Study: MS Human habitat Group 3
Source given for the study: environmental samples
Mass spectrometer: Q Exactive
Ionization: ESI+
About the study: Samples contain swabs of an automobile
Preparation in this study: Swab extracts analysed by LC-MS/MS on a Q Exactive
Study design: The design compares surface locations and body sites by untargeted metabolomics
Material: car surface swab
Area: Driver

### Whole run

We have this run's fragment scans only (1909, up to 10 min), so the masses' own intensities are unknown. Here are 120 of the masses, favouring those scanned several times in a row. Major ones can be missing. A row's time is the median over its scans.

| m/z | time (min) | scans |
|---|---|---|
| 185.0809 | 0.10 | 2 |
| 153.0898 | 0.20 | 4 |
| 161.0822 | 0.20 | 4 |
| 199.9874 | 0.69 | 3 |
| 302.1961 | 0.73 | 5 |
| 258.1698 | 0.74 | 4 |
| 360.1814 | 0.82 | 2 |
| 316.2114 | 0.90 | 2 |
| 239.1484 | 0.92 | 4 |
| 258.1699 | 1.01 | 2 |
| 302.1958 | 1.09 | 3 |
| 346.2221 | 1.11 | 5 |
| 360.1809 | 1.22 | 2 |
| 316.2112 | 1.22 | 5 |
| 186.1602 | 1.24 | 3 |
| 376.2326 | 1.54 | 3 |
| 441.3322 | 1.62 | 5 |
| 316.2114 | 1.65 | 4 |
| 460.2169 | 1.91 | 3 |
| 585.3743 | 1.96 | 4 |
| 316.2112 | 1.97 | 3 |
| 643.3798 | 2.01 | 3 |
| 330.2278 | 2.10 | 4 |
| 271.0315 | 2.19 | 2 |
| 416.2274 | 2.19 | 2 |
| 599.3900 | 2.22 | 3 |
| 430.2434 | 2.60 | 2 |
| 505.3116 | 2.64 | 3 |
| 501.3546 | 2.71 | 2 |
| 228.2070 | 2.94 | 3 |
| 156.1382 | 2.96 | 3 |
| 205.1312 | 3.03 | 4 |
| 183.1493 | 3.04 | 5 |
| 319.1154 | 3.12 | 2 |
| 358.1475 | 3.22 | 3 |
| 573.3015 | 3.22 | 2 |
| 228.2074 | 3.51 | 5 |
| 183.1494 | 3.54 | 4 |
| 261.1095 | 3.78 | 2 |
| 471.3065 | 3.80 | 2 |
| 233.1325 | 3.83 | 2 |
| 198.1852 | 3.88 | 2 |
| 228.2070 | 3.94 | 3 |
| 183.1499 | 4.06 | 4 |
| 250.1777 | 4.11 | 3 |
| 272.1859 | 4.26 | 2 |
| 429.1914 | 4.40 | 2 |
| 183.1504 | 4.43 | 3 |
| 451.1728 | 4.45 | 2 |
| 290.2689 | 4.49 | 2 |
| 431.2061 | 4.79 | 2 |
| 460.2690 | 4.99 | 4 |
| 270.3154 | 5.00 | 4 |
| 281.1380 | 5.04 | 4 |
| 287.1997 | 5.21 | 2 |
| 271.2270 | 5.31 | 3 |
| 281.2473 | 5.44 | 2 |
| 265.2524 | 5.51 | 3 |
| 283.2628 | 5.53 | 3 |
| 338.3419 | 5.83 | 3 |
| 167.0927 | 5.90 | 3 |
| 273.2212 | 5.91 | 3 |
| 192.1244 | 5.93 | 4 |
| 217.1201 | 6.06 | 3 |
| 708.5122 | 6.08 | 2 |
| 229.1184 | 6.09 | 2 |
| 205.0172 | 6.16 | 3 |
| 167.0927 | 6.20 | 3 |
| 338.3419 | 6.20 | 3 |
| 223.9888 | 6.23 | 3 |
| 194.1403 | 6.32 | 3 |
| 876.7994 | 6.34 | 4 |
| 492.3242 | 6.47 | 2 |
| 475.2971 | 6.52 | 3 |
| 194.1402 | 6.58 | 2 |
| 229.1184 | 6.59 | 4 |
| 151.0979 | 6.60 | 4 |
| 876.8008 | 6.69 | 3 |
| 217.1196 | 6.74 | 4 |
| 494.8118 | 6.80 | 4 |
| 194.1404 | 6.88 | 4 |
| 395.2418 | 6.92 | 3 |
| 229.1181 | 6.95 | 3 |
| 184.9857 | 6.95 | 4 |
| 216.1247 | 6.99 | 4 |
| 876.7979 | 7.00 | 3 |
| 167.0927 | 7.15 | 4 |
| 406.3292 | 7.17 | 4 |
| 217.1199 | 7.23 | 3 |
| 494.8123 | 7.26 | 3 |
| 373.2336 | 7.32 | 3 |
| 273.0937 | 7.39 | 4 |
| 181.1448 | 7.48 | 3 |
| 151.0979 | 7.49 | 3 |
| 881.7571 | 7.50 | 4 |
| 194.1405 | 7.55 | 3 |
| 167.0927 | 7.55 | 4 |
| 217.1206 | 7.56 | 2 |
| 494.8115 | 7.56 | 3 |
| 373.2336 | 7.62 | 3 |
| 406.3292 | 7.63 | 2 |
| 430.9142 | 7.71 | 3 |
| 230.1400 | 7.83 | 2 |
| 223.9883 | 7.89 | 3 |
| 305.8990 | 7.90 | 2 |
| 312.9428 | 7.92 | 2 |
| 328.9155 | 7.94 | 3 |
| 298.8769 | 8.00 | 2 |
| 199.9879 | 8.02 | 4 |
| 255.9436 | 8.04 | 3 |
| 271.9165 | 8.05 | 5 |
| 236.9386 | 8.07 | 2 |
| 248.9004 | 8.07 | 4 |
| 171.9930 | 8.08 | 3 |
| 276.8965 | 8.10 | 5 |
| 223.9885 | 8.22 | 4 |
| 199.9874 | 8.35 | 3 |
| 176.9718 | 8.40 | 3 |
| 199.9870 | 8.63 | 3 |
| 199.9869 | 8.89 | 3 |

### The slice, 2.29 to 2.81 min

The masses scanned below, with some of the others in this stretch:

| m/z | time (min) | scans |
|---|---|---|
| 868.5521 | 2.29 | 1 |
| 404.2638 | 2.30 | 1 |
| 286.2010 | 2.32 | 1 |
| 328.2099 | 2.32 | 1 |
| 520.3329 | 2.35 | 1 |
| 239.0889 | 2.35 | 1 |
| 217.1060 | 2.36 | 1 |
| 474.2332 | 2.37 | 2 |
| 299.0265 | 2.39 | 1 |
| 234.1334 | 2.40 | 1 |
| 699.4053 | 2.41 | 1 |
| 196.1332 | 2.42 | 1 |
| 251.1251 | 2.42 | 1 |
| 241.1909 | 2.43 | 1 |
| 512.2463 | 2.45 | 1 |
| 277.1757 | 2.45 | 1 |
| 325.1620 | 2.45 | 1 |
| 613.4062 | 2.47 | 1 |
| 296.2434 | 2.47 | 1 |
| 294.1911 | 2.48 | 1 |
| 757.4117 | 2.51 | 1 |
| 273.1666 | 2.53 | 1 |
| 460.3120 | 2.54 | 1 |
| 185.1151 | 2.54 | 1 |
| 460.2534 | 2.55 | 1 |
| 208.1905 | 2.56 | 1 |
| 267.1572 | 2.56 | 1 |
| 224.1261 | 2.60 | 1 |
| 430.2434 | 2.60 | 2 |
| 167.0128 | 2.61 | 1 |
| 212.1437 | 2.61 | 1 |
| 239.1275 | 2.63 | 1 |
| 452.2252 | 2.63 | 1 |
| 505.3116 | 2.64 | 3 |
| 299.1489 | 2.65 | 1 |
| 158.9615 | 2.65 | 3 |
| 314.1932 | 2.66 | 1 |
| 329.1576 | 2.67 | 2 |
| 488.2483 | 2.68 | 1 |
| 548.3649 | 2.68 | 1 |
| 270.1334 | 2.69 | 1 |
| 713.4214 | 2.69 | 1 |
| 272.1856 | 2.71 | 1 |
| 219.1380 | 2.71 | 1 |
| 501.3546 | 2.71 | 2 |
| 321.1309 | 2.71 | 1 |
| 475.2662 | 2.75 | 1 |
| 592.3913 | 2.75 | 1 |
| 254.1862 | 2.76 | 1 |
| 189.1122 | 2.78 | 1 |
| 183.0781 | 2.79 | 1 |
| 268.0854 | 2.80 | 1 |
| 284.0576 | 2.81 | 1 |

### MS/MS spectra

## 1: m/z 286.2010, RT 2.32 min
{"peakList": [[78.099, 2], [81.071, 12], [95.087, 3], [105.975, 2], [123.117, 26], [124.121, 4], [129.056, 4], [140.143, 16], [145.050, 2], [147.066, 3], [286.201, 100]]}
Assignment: The ion is C15H28NO4+.
Fragment ions:
95.087 = C7H11+
123.117 = C9H15+
129.056 = C6H9O3+
140.143 = C9H18N+
145.050 = C6H9O4+
147.066 = C6H11O4+
286.201 = C15H28NO4+ precursor

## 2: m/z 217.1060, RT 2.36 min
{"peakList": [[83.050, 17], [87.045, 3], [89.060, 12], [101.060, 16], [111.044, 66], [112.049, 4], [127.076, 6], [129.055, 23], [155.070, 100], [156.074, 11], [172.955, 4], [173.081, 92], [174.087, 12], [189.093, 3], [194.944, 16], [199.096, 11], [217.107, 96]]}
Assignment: The ion is C10H17O5+.
Fragment ions:
83.050 = C5H7O+
89.060 = C4H9O2+
101.060 = C5H9O2+
111.044 = C6H7O2+
127.076 = C7H11O2+
129.055 = C6H9O3+
155.070 = C8H11O3+
173.081 = C8H13O4+
199.096 = C10H15O4+
217.107 = C10H17O5+ precursor

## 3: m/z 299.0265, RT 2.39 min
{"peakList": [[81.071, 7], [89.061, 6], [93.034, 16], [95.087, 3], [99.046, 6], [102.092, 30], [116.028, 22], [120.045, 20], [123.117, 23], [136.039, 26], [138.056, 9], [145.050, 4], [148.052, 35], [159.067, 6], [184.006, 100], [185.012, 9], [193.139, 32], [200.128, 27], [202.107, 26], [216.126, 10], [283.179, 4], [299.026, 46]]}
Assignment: Ion C10H11N4O3S2+, likely [M+H]+ of C10H10N4O3S2; structure open. Class: Benzene and substituted derivatives.
Structure candidates for C10H10N4O3S2 [M+H]+, most likely first:
0.12 Cc1nnc(NS(=O)(=O)c2ccc(NC=O)cc2)s1 (in silico)
0.88 not listed
Fragment ions:
93.034 = C6H5O+
116.028 = C3H6N3S+
120.045 = C7H6NO+
136.039 = C7H6NO2+
159.067 = C8H7N4+
184.006 = C7H6NO3S+
299.026 = C10H11N4O3S2+ precursor

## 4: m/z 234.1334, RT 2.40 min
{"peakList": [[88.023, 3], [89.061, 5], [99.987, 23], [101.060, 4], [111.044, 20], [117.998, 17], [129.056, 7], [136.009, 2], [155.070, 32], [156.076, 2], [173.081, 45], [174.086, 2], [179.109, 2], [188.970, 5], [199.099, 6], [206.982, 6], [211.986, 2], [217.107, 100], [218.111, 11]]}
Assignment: The ion is C10H20NO5+. This ion alone may not settle the call.
Fragment ions:
89.061 = C4H9O2+
111.044 = C6H7O2+
155.070 = C8H11O3+
173.081 = C8H13O4+
217.107 = C10H17O5+

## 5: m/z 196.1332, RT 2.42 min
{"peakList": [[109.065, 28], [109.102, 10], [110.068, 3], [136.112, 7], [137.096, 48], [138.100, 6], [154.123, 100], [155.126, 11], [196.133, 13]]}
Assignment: The ion is C11H18NO2+.
Fragment ions:
109.065 = C7H9O+
109.102 = C8H13+
136.112 = C9H14N+
137.096 = C9H13O+
154.123 = C9H16NO+
196.133 = C11H18NO2+ precursor

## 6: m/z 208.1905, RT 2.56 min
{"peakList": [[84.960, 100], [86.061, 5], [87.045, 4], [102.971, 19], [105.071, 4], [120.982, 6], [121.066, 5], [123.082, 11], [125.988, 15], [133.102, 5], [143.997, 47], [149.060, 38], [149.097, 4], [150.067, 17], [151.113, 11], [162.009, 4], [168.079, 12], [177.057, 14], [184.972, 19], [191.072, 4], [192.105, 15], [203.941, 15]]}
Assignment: Ion formula probably C10H26NO3+. This spectrum alone may not be enough to confirm it. Some main peaks are unassigned, so the spectrum may be mixed.

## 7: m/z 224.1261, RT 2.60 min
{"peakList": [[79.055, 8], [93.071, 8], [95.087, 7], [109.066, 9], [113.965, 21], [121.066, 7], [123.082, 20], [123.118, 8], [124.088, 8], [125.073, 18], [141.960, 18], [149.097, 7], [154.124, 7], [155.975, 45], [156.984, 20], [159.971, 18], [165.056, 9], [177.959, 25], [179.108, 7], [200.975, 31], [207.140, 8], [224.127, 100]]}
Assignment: Ion formula probably C10H19NNaO3+. This ion alone may not settle the call. Some main peaks are unassigned, so the spectrum may be mixed.

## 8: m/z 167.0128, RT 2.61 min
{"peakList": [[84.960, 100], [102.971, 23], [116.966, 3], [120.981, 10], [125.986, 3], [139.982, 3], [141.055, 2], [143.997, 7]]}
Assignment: Likely inorganic or metal-containing ion.

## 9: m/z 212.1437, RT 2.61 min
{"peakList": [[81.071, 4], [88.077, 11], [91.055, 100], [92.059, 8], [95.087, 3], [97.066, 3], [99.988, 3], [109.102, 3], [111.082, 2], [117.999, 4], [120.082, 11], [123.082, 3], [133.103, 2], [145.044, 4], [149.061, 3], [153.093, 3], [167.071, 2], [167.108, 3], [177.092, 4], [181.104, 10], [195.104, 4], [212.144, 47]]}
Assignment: The ion is C15H18N+. This scan alone may not settle the call.
Fragment ions:
91.055 = C7H7+
212.144 = C15H18N+ precursor

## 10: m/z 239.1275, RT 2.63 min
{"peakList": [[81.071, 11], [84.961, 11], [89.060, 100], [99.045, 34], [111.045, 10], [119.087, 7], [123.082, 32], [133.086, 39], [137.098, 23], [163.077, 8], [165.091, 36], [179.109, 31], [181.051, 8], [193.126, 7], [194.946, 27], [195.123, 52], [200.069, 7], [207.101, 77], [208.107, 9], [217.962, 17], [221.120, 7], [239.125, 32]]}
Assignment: The ion is C13H19O4+.
Structure candidates for C13H18O4 [M+H]+, most likely first:
0.05 methyl 7-(3,5-dioxocyclopenten-1-yl)heptanoate, COC(=O)CCCCCCC1=CC(=O)CC1=O
0.04 COC(=O)C=CC12OC1(C)C(=O)CCC2(C)C
0.04 methyl 7-(3-oxo-6-oxabicyclo[3.1.0]hexan-2-yl)hept-5-enoate, COC(=O)CCCC=CCC1C(=O)CC2OC21
0.87 not listed
Fragment ions:
81.071 = C6H9+
89.060 = C4H9O2+
99.045 = C5H7O2+
111.045 = C6H7O2+
119.087 = C9H11+
133.086 = C6H13O3+
163.077 = C10H11O2+
165.091 = C10H13O2+
181.051 = C9H9O4+
207.101 = C12H15O3+

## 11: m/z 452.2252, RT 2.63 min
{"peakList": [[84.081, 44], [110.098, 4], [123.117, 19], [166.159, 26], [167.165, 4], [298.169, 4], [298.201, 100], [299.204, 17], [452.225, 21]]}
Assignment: Tentatively COC(=O)CCC(=O)OCCN1C(C)(C)CC(OC(=O)CCC(=O)OC)CC1(C)C (C21H35NO8, [M+Na]+).
Structure candidates for C21H35NO8 [M+Na]+, most likely first:
0.52 COC(=O)CCC(=O)OCCN1C(C)(C)CC(OC(=O)CCC(=O)OC)CC1(C)C
0.48 not listed
Fragment ions:
84.081 = C5H10N+
110.098 = C7H12N+
123.117 = C9H15+
166.159 = C11H20N+
298.201 = C16H28NO4+
452.225 = C21H35NNaO8+ precursor

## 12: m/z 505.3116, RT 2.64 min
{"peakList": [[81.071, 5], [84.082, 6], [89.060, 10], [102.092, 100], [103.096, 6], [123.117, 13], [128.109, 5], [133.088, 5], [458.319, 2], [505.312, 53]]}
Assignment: By mass alone: 123.117 C9H15+, 102.092 C5H12NO+, 89.060 C4H9O2+. Formula candidates: C24H45N2O9+ 0.32. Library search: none.

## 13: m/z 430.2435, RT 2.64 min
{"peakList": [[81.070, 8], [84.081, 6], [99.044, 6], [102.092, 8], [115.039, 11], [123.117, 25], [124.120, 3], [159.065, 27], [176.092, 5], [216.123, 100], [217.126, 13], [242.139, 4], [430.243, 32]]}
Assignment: Comes out with scan 11, and together they fit one molecule, C21H35NO8, as [M+Na]+ there and [M+H]+ here. Likely COC(=O)CCC(=O)OCCN1C(C)(C)CC(OC(=O)CCC(=O)OC)CC1(C)C (C21H35NO8, [M+H]+). Class: Carboxylic acids and derivatives.
Structure candidates for C21H35NO8 [M+H]+, most likely first:
0.78 COC(=O)CCC(=O)OCCN1C(C)(C)CC(OC(=O)CCC(=O)OC)CC1(C)C
0.22 not listed
Fragment ions:
81.070 = C6H9+
84.081 = C5H10N+ tetrahydropyridinium (piperidine type)
99.044 = C5H7O2+
102.092 = C5H12NO+
115.039 = C5H7O3+ from *C(=O)CCC(=O)OC
123.117 = C9H15+
159.065 = C7H11O4+ from *CCOC(=O)CCC(=O)OC
176.092 = C7H14NO4+
216.123 = C10H18NO4+
242.139 = C12H20NO4+
430.243 = C21H36NO8+ precursor

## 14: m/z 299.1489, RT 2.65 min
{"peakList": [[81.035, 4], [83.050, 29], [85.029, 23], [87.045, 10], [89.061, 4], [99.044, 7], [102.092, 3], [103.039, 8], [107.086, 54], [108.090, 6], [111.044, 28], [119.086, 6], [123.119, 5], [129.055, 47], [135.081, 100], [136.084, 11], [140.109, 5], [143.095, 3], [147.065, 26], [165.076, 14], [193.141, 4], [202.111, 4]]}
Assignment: Ion C15H23O6+, likely [M+H]+ of C15H22O6; structure open.
Structure candidates for C15H22O6 [M+H]+, most likely first:
0.17 Cc1ccc(C2OCC(O)C(C(O)C(O)CO)O2)cc1C
0.08 Cc1ccc(C2OC(CO)C(O)C(C(O)CO)O2)cc1C
0.06 Cc1ccc(C2OCC(O)C(C(O)C(O)CO)O2)c(C)c1
0.69 not listed
Fragment ions:
83.050 = C5H7O+
85.029 = C4H5O2+
87.045 = C4H7O2+
99.044 = C5H7O2+
103.039 = C4H7O3+
107.086 = C8H11+
111.044 = C6H7O2+
119.086 = C9H11+
129.055 = C6H9O3+
135.081 = C9H11O+
147.065 = C6H11O4+
165.076 = C6H13O5+

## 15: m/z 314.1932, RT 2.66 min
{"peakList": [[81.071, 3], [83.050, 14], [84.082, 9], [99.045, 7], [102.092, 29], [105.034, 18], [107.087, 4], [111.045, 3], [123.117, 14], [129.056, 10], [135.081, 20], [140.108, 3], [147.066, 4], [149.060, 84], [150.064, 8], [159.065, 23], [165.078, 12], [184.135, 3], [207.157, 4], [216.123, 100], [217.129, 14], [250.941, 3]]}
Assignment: By mass alone: 123.117 C9H15+, 102.092 C5H12NO+. No confident formula. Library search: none.

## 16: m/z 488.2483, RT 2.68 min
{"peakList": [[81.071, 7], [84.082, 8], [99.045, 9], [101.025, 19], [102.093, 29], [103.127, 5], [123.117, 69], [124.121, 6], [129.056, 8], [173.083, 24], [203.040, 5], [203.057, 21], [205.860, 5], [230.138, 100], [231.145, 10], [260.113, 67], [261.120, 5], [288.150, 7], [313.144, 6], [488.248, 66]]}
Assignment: By mass alone: 173.083 C9H9N4+, 123.117 C9H15+. No confident formula. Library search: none.

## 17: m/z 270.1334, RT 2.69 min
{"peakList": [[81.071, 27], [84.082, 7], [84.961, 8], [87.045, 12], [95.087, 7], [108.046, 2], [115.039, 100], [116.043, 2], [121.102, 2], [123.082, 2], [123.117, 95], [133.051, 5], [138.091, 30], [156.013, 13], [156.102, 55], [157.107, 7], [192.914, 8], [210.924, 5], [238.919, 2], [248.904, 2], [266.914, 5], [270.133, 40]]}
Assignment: Ion formula probably C13H20NO5+.
Fragment ions:
81.071 = C6H9+
87.045 = C4H7O2+
115.039 = C5H7O3+
123.117 = C9H15+
138.091 = C8H12NO+
156.102 = C8H14NO2+
270.133 = C13H20NO5+ precursor

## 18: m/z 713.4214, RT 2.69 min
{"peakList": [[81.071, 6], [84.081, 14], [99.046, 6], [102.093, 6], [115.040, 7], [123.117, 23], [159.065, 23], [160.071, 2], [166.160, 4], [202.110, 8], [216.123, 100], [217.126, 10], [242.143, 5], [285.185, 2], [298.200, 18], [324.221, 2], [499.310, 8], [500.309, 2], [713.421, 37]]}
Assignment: Ion formula probably C36H61N2O12+.
Fragment ions:
81.071 = C6H9+
84.081 = C5H10N+
123.117 = C9H15+
159.065 = C7H11O4+
216.123 = C10H18NO4+
713.421 = C36H61N2O12+ precursor

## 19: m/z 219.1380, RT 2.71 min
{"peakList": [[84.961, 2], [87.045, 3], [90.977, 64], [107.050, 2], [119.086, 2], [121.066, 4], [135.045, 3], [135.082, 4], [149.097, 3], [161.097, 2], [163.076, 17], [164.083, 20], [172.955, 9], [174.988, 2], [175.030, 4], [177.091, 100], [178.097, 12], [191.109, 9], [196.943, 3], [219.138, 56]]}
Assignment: Ion C14H19O2+, likely [M+H]+ of C14H18O2; structure open.
Structure candidates for C14H18O2 [M+H]+, most likely first:
0.37 2,2,7,7-tetramethyl-3,6-dihydrofuro[3,2-g][1]benzofuran, CC1(C)Cc2ccc3c(c2O1)OC(C)(C)C3
0.16 2,2-dimethyl-7-(2-methylprop-2-enoxy)-3H-1-benzofuran, C=C(C)COc1cccc2c1OC(C)(C)C2
0.06 3,8-dimethyl-2,3,4,7,8,9-hexahydropyrano[2,3-g]chromene, CC1COc2cc3c(cc2C1)OCC(C)C3
0.41 not listed
Fragment ions:
163.076 = C10H11O2+
164.083 = C10H12O2+•
177.091 = C11H13O2+
219.138 = C14H19O2+ precursor

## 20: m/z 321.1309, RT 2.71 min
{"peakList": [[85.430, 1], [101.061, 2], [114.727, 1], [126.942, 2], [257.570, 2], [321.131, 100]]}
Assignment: Appears at about the same time as scan 14, and together they fit one molecule, C15H22O6, as [M+H]+ there and [M+Na]+ here. The ion is then C15H22NaO6+.

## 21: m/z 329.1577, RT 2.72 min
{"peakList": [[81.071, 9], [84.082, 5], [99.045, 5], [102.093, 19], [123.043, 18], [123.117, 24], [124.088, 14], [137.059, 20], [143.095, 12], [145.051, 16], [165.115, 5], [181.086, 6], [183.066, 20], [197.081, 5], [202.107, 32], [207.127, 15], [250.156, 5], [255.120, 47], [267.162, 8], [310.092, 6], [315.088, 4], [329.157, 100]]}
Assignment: By mass alone: 145.051 C7H5N4+, 123.117 C9H15+, 99.045 C5H7O2+, 81.071 C6H9+. No confident formula. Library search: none.

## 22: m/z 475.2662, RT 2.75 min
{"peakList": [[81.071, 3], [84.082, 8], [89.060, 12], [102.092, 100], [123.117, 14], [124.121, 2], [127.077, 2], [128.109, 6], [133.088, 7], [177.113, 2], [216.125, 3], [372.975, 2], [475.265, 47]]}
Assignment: By mass alone: 123.117 C9H15+, 102.092 C5H12NO+, 89.060 C4H9O2+. No confident formula. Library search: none.

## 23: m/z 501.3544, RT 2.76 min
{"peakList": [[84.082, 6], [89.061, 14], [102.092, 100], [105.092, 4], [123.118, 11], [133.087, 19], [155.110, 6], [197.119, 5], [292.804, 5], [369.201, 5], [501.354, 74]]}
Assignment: By mass alone: 102.092 C5H12NO+, 89.061 C4H9O2+, 84.082 C5H10N+. No confident formula. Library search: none.

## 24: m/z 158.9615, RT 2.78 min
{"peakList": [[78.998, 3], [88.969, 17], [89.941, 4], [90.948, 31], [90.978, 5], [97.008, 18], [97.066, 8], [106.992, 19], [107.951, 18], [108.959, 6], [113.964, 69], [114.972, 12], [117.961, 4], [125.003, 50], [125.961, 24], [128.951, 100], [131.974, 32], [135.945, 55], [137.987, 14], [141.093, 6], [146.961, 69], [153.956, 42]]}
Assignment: Likely salt cluster ion.

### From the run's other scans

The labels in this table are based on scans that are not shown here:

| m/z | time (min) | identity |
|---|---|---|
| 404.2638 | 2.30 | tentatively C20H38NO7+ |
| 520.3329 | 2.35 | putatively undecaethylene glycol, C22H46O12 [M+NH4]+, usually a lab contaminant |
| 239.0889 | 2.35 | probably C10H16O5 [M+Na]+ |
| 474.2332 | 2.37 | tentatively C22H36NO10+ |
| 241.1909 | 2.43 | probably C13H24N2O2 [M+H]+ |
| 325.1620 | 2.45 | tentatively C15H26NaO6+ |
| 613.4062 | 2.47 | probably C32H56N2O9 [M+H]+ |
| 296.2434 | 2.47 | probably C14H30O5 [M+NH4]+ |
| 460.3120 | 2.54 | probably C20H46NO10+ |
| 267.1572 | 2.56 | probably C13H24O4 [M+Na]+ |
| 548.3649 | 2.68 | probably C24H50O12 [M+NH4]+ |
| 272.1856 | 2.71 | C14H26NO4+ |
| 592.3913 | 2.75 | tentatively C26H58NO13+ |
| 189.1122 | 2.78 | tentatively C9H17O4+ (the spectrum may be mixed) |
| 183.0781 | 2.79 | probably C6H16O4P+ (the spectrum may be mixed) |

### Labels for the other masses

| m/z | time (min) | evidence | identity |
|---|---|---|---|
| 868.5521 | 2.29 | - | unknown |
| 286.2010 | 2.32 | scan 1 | C15H28NO4+ |
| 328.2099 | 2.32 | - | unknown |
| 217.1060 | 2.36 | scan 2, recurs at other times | C10H17O5+ (perhaps background, or a peak's tail) |
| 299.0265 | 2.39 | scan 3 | probably C10H10N4O3S2 [M+H]+ |
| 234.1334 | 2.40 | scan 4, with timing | probably [M+NH4]+ of the molecule that gives 239.0889 (C10H16O5) |
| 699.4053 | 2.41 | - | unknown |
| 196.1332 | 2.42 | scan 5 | C11H18NO2+ |
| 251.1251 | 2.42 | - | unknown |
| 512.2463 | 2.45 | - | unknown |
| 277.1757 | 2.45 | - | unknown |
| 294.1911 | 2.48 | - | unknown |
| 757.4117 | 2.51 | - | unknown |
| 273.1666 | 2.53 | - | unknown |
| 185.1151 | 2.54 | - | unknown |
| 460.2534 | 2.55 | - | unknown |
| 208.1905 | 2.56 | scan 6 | tentatively C10H26NO3+ (the spectrum may be mixed) |
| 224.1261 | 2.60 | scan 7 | tentatively C10H19NNaO3+ (the spectrum may be mixed) |
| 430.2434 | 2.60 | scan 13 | likely COC(=O)CCC(=O)OCCN1C(C)(C)CC(OC(=O)CCC(=O)OC)CC1(C)C, C21H35NO8 [M+H]+, usually a lab contaminant |
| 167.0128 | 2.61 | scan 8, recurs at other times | probably an inorganic or metal-containing ion (perhaps background, or a peak's tail) |
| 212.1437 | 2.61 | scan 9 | probably C15H18N+ |
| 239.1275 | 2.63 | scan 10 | C13H19O4+ |
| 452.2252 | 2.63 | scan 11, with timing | probably [M+Na]+ of the molecule that gives 430.2434 (C21H35NO8), usually a lab contaminant |
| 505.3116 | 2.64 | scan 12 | unknown |
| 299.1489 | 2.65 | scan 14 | probably C15H22O6 [M+H]+ |
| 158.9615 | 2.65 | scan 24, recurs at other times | probably a salt cluster ion (perhaps background, or a peak's tail) |
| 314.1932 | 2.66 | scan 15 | unknown |
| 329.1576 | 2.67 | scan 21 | unknown |
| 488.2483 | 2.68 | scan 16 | unknown |
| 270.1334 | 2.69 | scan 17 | tentatively C13H20NO5+ |
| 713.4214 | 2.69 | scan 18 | tentatively C36H61N2O12+ |
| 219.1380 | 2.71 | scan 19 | probably C14H18O2 [M+H]+ |
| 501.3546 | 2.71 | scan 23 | unknown |
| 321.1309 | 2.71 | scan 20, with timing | probably [M+Na]+ of the molecule that gives 299.1489 (C15H22O6) |
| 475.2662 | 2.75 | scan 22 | unknown |
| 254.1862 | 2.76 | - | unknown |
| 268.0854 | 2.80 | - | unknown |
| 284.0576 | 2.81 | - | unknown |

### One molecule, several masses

- At 2.35 min, 2 masses probably come from one molecule, C10H16O5: 239.0889 [M+Na]+ and 234.1334 [M+NH4]+.
- At 2.60 min, 2 masses probably come from one molecule, likely COC(=O)CCC(=O)OCCN1C(C)(C)CC(OC(=O)CCC(=O)OC)CC1(C)C (C21H35NO8), usually a lab contaminant: 430.2434 [M+H]+ and 452.2252 [M+Na]+.
- At 2.65 min, 2 masses probably come from one molecule, C15H22O6: 299.1489 [M+H]+ and 321.1309 [M+Na]+.